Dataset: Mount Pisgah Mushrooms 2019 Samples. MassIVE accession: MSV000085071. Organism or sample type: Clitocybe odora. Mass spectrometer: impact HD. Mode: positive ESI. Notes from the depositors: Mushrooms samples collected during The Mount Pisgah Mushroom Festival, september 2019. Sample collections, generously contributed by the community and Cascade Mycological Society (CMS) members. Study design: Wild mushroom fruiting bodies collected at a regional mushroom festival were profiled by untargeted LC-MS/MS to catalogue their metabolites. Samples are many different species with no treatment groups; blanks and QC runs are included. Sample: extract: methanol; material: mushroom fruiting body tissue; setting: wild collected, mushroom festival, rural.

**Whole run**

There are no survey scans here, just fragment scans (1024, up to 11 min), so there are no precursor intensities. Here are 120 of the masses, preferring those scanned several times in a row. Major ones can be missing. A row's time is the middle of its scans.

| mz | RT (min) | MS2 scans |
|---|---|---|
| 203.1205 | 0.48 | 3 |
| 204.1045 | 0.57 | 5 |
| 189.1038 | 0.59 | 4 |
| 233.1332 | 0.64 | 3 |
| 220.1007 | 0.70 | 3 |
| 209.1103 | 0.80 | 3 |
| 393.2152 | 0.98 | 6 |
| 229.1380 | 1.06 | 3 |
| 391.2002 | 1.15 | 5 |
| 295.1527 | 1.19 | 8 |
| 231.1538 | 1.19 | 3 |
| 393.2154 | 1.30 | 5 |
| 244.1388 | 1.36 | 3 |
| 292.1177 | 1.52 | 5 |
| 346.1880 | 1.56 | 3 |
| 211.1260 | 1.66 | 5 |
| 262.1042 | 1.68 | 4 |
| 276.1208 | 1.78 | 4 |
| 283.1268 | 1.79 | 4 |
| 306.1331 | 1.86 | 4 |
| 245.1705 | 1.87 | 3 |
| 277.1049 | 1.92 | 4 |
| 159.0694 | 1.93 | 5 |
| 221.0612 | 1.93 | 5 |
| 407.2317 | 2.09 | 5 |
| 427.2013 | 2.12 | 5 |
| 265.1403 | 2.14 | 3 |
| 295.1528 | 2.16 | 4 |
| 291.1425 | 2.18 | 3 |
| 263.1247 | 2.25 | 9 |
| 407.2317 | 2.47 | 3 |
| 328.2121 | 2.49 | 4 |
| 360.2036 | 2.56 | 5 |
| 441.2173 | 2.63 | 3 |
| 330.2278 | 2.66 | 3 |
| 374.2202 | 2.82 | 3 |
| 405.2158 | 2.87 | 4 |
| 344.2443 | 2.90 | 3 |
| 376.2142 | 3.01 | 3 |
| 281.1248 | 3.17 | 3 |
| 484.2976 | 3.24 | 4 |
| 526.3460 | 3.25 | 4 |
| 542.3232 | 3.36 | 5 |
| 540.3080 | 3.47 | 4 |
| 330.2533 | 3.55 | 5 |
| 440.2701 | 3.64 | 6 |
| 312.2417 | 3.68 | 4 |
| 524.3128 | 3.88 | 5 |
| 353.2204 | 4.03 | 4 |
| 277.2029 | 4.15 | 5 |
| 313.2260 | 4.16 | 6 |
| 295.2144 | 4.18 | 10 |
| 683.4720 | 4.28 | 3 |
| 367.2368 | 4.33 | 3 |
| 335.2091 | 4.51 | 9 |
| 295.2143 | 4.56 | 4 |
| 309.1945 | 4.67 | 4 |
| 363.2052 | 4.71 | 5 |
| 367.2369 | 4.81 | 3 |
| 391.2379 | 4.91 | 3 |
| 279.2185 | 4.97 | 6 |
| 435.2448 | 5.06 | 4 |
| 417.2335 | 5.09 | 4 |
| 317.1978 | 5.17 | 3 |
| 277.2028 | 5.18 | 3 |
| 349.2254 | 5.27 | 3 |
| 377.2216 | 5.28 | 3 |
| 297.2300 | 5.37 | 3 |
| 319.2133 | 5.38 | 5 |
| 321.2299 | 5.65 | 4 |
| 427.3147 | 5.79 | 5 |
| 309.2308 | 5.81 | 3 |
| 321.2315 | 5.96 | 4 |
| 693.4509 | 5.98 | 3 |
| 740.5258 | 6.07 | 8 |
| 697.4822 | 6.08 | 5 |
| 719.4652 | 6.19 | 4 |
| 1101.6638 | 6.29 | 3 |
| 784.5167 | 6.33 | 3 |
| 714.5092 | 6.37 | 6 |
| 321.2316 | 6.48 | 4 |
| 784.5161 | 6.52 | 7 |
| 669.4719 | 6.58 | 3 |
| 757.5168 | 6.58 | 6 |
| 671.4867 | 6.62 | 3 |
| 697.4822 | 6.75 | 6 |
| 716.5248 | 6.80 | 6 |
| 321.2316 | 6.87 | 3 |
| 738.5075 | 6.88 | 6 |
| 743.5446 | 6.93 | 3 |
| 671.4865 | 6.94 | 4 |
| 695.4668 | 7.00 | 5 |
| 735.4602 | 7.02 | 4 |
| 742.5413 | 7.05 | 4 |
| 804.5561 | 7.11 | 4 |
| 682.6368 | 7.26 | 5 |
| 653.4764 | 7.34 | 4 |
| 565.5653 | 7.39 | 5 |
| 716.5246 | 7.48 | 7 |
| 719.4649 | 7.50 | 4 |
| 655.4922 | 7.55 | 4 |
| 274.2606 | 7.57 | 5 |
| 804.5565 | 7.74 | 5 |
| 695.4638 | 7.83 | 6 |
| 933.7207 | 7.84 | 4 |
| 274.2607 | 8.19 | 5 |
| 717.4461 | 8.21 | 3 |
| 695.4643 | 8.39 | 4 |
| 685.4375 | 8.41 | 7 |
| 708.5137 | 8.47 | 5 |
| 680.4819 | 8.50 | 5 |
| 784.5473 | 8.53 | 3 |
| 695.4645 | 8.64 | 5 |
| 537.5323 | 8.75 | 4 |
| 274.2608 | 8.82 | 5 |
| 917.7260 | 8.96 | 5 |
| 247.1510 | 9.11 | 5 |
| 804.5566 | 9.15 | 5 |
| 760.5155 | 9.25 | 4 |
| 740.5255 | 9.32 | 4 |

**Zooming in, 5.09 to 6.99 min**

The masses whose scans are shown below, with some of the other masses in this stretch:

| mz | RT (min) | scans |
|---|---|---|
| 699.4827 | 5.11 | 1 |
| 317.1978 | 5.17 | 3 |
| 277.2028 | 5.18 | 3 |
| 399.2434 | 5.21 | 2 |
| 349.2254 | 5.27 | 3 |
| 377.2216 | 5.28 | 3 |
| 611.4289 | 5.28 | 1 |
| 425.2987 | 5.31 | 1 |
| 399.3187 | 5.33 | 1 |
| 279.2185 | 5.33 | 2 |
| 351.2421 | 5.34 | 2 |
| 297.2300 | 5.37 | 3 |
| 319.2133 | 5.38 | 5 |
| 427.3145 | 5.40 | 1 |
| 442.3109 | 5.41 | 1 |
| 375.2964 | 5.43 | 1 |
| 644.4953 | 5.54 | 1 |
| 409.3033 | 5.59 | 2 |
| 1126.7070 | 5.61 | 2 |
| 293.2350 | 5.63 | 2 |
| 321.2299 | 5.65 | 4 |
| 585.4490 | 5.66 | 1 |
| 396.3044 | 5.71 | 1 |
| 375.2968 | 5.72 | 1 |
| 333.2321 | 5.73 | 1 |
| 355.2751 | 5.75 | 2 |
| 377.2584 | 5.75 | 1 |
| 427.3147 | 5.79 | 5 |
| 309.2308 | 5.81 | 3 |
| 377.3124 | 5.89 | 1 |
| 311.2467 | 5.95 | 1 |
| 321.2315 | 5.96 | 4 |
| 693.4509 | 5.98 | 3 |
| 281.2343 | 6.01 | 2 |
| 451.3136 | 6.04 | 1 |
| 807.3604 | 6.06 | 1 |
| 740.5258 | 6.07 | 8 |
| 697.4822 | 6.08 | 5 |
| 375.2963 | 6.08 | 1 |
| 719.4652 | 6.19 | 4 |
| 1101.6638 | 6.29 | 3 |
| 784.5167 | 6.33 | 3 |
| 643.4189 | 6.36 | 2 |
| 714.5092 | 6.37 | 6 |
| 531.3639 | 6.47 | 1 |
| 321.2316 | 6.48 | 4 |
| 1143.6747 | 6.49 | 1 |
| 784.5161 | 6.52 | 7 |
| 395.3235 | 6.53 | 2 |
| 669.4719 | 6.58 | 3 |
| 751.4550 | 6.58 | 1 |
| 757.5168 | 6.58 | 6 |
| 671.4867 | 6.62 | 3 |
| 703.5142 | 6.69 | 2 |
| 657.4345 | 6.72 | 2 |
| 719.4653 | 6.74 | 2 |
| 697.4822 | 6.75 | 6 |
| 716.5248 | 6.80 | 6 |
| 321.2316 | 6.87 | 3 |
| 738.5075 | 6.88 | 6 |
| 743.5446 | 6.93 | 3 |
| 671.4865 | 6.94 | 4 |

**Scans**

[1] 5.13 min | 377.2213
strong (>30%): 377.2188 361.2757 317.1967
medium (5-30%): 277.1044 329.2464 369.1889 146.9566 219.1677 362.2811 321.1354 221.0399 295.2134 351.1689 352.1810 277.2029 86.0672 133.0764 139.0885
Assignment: By mass alone: 133.0764 C8H9N2+.

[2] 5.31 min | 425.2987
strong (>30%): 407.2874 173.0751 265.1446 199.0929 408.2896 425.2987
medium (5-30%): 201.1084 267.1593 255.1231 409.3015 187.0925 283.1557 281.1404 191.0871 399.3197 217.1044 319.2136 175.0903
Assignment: Losses from the precursor: H2O to 407.2874.

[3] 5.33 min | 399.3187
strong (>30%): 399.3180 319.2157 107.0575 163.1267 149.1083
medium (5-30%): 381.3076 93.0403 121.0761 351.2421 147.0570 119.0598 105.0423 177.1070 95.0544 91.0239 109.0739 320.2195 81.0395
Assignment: Losses from the precursor: H2O to 381.3076. By mass alone: 121.0761 C7H9N2+, 119.0598 C7H7N2+.

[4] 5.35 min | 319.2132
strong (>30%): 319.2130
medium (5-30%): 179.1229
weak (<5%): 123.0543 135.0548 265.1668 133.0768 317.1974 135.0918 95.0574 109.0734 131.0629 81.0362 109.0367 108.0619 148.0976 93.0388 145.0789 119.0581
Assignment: By mass alone: 135.0918 C8H11N2+.

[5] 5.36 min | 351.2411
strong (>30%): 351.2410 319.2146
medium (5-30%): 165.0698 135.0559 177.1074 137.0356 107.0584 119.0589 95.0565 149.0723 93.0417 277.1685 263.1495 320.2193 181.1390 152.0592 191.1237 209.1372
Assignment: Best ion formula, uncertain: C21H32N2NaO+. This ion alone may not settle the call. Confidence 0.87.
Peaks: 351.2410 precursor; 319.2146 C20H28N2Na+ (loss of CH4O); 277.1685 C17H22N2Na+ (loss of C4H10O); 165.0698 C13H9+; 135.0559 C7H7N2O+; 119.0589 C5H8N2Na+; 107.0584 C4H8N2Na+; 93.0417 C3H6N2Na+

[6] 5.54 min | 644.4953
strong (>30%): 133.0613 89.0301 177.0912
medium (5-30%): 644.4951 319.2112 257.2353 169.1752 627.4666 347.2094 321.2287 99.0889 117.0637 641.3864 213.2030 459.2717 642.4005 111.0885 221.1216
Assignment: Losses from the precursor: NH3 to 627.4666.

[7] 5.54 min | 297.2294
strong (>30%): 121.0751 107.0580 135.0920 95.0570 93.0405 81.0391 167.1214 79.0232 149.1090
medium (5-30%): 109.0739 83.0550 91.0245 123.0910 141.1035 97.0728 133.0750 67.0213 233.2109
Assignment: By mass alone: 135.0920 C8H11N2+, 123.0910 C7H11N2+, 121.0751 C7H9N2+.

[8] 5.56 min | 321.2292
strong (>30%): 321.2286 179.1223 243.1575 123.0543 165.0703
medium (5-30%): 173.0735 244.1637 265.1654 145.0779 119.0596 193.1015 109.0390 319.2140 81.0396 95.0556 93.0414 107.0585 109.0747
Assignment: Losses from the precursor: C4H8 to 265.1654. By mass alone: 119.0596 C7H7N2+, 109.0390 C5H5N2O+.

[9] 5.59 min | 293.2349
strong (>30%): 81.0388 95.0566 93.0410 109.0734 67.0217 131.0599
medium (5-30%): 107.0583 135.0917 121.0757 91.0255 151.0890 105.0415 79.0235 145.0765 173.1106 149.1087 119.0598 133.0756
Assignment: By mass alone: 135.0917 C8H11N2+, 133.0756 C8H9N2+, 121.0757 C7H9N2+, 119.0598 C7H7N2+.

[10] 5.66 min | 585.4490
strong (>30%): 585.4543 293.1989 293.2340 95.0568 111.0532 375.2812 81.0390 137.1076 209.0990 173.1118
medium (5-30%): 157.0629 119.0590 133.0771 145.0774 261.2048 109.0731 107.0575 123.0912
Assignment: By mass alone: 137.1076 C8H13N2+, 123.0912 C7H11N2+.

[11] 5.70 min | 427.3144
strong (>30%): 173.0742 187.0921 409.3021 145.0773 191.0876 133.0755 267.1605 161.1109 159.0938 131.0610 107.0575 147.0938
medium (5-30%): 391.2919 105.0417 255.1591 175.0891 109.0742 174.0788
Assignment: Losses from the precursor: H2O to 409.3021, 2 H2O to 391.2919. By mass alone: 133.0755 C8H9N2+.

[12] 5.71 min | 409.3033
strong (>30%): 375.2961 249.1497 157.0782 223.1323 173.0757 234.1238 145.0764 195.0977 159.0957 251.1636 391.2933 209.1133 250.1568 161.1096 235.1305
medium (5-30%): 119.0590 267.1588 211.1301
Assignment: Losses from the precursor: H2O to 391.2933. By mass alone: 145.0764 C9H9N2+.

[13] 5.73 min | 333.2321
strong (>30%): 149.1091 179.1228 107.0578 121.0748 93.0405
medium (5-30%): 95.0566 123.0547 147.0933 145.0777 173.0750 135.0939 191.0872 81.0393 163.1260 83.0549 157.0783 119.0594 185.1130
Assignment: No annotation.

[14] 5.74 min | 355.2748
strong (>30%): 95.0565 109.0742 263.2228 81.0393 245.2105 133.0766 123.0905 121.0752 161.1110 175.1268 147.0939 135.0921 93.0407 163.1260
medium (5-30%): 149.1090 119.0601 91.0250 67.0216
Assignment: By mass alone: 135.0921 C8H11N2+, 121.0752 C7H9N2+, 119.0601 C7H7N2+.

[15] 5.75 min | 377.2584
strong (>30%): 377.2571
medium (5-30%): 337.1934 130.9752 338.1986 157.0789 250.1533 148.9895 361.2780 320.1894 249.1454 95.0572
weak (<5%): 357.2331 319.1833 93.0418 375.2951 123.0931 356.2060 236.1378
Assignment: No annotation.

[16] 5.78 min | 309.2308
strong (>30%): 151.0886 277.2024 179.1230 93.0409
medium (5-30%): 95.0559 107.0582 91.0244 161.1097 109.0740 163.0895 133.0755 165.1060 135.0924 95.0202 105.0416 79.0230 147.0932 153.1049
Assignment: By mass alone: 133.0755 C8H9N2+.

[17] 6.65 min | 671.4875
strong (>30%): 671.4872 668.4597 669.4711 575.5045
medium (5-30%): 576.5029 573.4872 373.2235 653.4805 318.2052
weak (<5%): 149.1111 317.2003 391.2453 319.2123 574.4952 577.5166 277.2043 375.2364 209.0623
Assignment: Best ion formula, uncertain: C39H68NaO7+. This spectrum alone may not be enough to confirm it.

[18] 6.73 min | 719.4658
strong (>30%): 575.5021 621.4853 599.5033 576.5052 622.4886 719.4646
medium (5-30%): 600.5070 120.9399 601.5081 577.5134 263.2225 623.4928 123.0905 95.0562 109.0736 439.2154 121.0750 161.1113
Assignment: Best ion formula, uncertain: C39H69NaO8P+. Confidence 0.88. Likely class: Glycerophospholipids. This scan alone may not settle the call.
Peaks: 719.4646 precursor; 621.4853 C39H66NaO4+ (loss of H3PO4); 599.5033 C37H68NaO4+ (loss of C2HO4P); 263.2225 C14H31O4+

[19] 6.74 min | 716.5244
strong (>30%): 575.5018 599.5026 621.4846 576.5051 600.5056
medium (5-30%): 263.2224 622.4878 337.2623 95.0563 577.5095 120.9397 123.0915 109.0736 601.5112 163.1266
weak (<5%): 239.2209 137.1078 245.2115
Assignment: Fragments are those of a phosphatidylethanolamine. Mass fits PE 34:2, C39H74NO8P, as [M+H]+.
Peaks: 621.4846 C34H70O7P+ (loss of C5H5NO); 575.5018 C37H67O4+ (loss of C2H8NO4P); 337.2623 C20H35NO3+•; 263.2224 C14H31O4+; 245.2115 C14H29O3+

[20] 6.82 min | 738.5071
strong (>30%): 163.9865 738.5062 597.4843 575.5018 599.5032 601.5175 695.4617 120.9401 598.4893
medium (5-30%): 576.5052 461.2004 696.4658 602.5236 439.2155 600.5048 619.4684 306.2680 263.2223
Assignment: Appears at about the same time as scan 19, and together they fit one molecule, C39H74NO8P, as [M+H]+ there and [M+Na]+ here. Likely the lipid PE 34:2 (C39H74NO8P, [M+Na]+). This ion alone may not settle the call. Confidence 0.76.
Peaks: 738.5062 precursor; 695.4617 C37H69NaO8P+ (loss of C2H5N); 601.5175 C37H70NaO4+ (loss of C2H4NO4P); 599.5032 C37H68NaO4+ (loss of C2H6NO4P); 597.4843 C37H66NaO4+ (loss of C2H8NO4P); 263.2223 C14H31O4+

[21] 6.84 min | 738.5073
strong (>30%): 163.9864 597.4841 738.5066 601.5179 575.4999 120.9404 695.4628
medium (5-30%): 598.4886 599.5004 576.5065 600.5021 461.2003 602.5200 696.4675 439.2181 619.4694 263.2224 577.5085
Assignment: Comes out with scan 19, and the two masses fit one molecule, C39H74NO8P, as [M+H]+ there and [M+Na]+ here. Likely the lipid PE 34:2 (C39H74NO8P, [M+Na]+). This ion alone may not settle the call. Confidence 0.75.
Peaks: 738.5066 precursor; 695.4628 C37H69NaO8P+ (loss of C2H5N); 601.5179 C37H70NaO4+ (loss of C2H4NO4P); 599.5004 C37H68NaO4+ (loss of C2H6NO4P); 597.4841 C37H66NaO4+ (loss of C2H8NO4P); 575.4999 C35H68NaO4+ (loss of C4H6NO4P); 263.2224 C14H31O4+

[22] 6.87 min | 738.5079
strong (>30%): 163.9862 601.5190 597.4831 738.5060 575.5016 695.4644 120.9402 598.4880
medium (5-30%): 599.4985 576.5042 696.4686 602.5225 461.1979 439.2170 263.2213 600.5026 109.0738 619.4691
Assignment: Appears at about the same time as scan 19, and the two masses fit one molecule, C39H74NO8P, as [M+H]+ there and [M+Na]+ here. Likely the lipid PE 34:2 (C39H74NO8P, [M+Na]+). This ion alone may not settle the call. Confidence 0.70.
Peaks: 738.5060 precursor; 695.4644 C37H69NaO8P+ (loss of C2H5N); 599.4985 C37H68NaO4+ (loss of C2H6NO4P); 597.4831 C37H66NaO4+ (loss of C2H8NO4P); 263.2213 C14H31O4+

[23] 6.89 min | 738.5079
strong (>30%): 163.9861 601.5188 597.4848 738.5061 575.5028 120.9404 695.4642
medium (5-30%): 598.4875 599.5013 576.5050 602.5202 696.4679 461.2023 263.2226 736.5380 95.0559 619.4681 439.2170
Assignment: Appears at about the same time as scan 19, and together they fit one molecule, C39H74NO8P, as [M+H]+ there and [M+Na]+ here. Likely the lipid PE 34:2 (C39H74NO8P, [M+Na]+). This ion alone may not settle the call. Confidence 0.72.
Peaks: 738.5061 precursor; 695.4642 C37H69NaO8P+ (loss of C2H5N); 601.5188 C37H70NaO4+ (loss of C2H4NO4P); 599.5013 C37H68NaO4+ (loss of C2H6NO4P); 597.4848 C37H66NaO4+ (loss of C2H8NO4P); 263.2226 C14H31O4+

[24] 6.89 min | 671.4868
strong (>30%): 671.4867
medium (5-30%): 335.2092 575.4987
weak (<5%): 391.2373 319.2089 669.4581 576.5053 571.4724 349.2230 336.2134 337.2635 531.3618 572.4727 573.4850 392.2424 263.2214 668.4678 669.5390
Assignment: Best ion formula, uncertain: C39H68NaO7+. This spectrum alone may not be enough to confirm it.

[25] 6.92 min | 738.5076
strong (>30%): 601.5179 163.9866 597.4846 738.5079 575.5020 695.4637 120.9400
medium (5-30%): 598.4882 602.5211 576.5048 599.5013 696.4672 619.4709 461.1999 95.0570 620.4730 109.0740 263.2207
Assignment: Comes out with scan 19, and together they fit one molecule, C39H74NO8P, as [M+H]+ there and [M+Na]+ here. Likely the lipid PE 34:2 (C39H74NO8P, [M+Na]+). This ion alone may not settle the call. Confidence 0.72.
Peaks: 738.5079 precursor; 695.4637 C37H69NaO8P+ (loss of C2H5N); 619.4709 C34H68O7P+ (loss of C5H6NNaO); 601.5179 C37H70NaO4+ (loss of C2H4NO4P); 599.5013 C37H68NaO4+ (loss of C2H6NO4P); 597.4846 C37H66NaO4+ (loss of C2H8NO4P); 263.2207 C14H31O4+

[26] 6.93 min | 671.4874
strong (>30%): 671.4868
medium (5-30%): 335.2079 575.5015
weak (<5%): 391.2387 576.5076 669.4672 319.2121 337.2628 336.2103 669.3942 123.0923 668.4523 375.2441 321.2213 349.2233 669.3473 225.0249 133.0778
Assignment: Best ion formula, uncertain: C39H68NaO7+. This spectrum alone may not be enough to confirm it.

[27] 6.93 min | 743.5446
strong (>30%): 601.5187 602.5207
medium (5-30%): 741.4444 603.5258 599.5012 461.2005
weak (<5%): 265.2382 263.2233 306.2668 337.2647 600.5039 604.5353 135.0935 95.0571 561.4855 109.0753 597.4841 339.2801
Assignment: Best ion formula, uncertain: C41H77NO8P+. What was isolated is the M+1 isotope of that ion. Confidence 0.62.

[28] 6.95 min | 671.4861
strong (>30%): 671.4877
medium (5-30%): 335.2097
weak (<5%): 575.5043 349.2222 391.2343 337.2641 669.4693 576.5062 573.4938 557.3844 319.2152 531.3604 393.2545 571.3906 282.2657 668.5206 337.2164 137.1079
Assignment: By mass alone: 137.1079 C8H13N2+.

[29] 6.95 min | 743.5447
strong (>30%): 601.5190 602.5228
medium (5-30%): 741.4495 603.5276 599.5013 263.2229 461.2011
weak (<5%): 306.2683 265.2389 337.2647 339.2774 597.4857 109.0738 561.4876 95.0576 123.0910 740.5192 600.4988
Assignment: Best ion formula, uncertain: C41H77NO8P+. What was isolated is the M+1 isotope of that ion. Confidence 0.72.

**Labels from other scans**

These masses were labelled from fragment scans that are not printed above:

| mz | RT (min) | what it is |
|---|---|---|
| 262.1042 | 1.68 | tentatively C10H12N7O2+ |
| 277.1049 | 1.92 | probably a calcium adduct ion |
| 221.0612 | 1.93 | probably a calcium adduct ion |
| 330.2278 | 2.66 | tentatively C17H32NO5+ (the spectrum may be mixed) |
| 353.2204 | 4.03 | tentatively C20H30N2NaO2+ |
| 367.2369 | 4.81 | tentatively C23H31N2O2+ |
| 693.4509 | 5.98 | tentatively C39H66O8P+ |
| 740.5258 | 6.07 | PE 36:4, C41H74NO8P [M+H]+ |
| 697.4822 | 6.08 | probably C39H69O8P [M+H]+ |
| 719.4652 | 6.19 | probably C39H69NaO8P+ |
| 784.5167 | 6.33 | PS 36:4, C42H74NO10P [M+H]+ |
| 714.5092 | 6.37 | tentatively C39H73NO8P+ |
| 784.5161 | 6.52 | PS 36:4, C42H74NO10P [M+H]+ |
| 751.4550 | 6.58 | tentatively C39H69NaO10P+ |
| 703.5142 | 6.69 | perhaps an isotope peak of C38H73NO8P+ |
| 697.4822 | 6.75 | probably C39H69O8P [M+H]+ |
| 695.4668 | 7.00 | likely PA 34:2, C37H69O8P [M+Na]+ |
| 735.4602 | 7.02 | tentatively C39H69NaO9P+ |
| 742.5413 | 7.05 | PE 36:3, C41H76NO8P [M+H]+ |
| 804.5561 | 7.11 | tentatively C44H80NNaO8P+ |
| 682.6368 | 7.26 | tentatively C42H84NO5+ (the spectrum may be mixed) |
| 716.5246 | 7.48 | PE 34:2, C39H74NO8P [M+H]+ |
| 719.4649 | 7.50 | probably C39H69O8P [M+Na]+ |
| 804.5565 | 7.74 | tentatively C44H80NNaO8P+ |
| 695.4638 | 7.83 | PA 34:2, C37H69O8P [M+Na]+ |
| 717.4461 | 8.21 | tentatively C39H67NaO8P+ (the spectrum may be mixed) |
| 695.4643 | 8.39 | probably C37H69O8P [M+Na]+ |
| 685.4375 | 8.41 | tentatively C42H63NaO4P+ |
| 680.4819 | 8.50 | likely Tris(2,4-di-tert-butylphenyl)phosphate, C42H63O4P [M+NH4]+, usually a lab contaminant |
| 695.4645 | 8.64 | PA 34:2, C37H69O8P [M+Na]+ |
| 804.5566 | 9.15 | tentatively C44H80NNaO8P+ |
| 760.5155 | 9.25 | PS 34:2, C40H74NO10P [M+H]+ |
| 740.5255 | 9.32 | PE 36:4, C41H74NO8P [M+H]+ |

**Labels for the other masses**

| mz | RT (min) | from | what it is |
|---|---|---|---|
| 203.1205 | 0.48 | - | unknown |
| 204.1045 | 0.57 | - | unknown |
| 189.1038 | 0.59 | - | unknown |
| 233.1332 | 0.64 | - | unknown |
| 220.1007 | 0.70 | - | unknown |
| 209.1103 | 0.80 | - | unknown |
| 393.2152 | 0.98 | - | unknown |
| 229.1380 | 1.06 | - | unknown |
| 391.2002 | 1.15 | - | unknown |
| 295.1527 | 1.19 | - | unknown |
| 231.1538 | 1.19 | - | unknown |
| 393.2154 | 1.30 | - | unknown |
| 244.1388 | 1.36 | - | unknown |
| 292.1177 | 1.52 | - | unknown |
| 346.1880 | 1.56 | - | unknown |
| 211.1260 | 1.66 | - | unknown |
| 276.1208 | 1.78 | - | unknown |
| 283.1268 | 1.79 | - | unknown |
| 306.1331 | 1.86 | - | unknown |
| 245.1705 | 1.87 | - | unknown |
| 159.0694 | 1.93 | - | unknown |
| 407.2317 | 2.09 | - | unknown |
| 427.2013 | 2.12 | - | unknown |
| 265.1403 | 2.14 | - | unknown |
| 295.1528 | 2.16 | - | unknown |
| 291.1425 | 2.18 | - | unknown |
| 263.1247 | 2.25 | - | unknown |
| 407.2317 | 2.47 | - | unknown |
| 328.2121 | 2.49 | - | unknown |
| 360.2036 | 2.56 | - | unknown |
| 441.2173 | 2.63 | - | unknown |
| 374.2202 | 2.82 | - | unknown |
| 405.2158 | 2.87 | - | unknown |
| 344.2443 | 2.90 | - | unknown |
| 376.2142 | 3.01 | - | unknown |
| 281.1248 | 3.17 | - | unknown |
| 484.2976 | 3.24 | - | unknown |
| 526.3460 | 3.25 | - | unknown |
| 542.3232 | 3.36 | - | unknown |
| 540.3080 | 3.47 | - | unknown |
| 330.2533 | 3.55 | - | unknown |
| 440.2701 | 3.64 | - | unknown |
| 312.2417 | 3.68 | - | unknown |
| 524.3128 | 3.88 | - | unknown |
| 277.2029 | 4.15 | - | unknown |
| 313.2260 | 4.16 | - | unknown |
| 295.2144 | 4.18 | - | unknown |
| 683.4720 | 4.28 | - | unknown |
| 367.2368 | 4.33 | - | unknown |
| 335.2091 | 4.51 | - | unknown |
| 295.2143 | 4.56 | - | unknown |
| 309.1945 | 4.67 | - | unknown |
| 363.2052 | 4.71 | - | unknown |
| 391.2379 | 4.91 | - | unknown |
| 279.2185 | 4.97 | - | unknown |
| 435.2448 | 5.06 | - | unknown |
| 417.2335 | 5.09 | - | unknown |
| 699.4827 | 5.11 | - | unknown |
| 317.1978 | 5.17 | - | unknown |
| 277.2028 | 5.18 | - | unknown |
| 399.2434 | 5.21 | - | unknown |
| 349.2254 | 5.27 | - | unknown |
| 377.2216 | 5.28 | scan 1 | unknown |
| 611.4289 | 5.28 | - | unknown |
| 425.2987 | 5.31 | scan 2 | unknown |
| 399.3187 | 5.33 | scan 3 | unknown |
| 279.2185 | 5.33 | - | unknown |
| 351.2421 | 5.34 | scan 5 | tentatively C21H32N2NaO+ |
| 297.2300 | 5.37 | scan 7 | unknown |
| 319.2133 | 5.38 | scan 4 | unknown |
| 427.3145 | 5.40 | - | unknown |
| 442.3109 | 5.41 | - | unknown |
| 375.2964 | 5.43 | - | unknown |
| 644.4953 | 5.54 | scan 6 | unknown |
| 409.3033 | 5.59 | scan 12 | unknown |
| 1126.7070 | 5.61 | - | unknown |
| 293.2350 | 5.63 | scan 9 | unknown |
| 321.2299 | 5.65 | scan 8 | unknown |
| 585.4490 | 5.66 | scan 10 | unknown |
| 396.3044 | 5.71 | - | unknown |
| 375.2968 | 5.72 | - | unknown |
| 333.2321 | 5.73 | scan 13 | unknown |
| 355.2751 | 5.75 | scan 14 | unknown |
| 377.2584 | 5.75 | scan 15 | unknown |
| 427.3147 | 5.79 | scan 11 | unknown |
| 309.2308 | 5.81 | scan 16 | unknown |
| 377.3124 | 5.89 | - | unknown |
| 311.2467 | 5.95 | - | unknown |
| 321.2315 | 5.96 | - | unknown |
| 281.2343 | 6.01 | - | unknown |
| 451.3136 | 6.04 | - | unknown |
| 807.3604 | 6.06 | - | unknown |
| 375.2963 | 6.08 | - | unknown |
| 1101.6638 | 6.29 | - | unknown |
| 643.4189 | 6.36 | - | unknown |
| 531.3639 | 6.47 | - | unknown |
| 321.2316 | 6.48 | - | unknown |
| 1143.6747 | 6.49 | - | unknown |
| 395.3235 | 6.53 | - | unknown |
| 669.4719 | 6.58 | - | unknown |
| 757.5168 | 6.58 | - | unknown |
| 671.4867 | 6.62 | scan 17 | tentatively C39H68NaO7+ |
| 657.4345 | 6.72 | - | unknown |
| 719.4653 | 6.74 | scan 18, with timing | probably [M+Na]+ of the molecule that gives 697.4822 (C39H69O8P) |
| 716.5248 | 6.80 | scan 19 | PE 34:2, C39H74NO8P [M+H]+ |
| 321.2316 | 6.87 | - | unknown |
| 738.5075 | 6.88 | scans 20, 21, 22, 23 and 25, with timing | probably [M+Na]+ of the molecule that gives 716.5248 (PE 34:2) |
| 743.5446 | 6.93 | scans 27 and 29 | perhaps an isotope peak of C41H77NO8P+ |
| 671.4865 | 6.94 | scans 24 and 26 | tentatively C39H68NaO7+ |
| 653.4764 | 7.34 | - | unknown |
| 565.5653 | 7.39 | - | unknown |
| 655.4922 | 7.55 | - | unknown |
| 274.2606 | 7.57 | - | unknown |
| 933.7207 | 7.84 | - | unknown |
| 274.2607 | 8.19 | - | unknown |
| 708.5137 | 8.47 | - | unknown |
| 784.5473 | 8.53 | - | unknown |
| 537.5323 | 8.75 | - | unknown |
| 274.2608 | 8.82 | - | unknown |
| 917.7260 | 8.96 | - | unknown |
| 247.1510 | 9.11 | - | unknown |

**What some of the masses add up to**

- At 6.75 min, 2 masses probably come from one molecule, C39H69O8P: 697.4822 [M+H]+ and 719.4653 [M+Na]+.
- At 6.80 min, 2 masses probably come from one molecule, PE 34:2 (C39H74NO8P): 716.5248 [M+H]+ and 738.5075 [M+Na]+.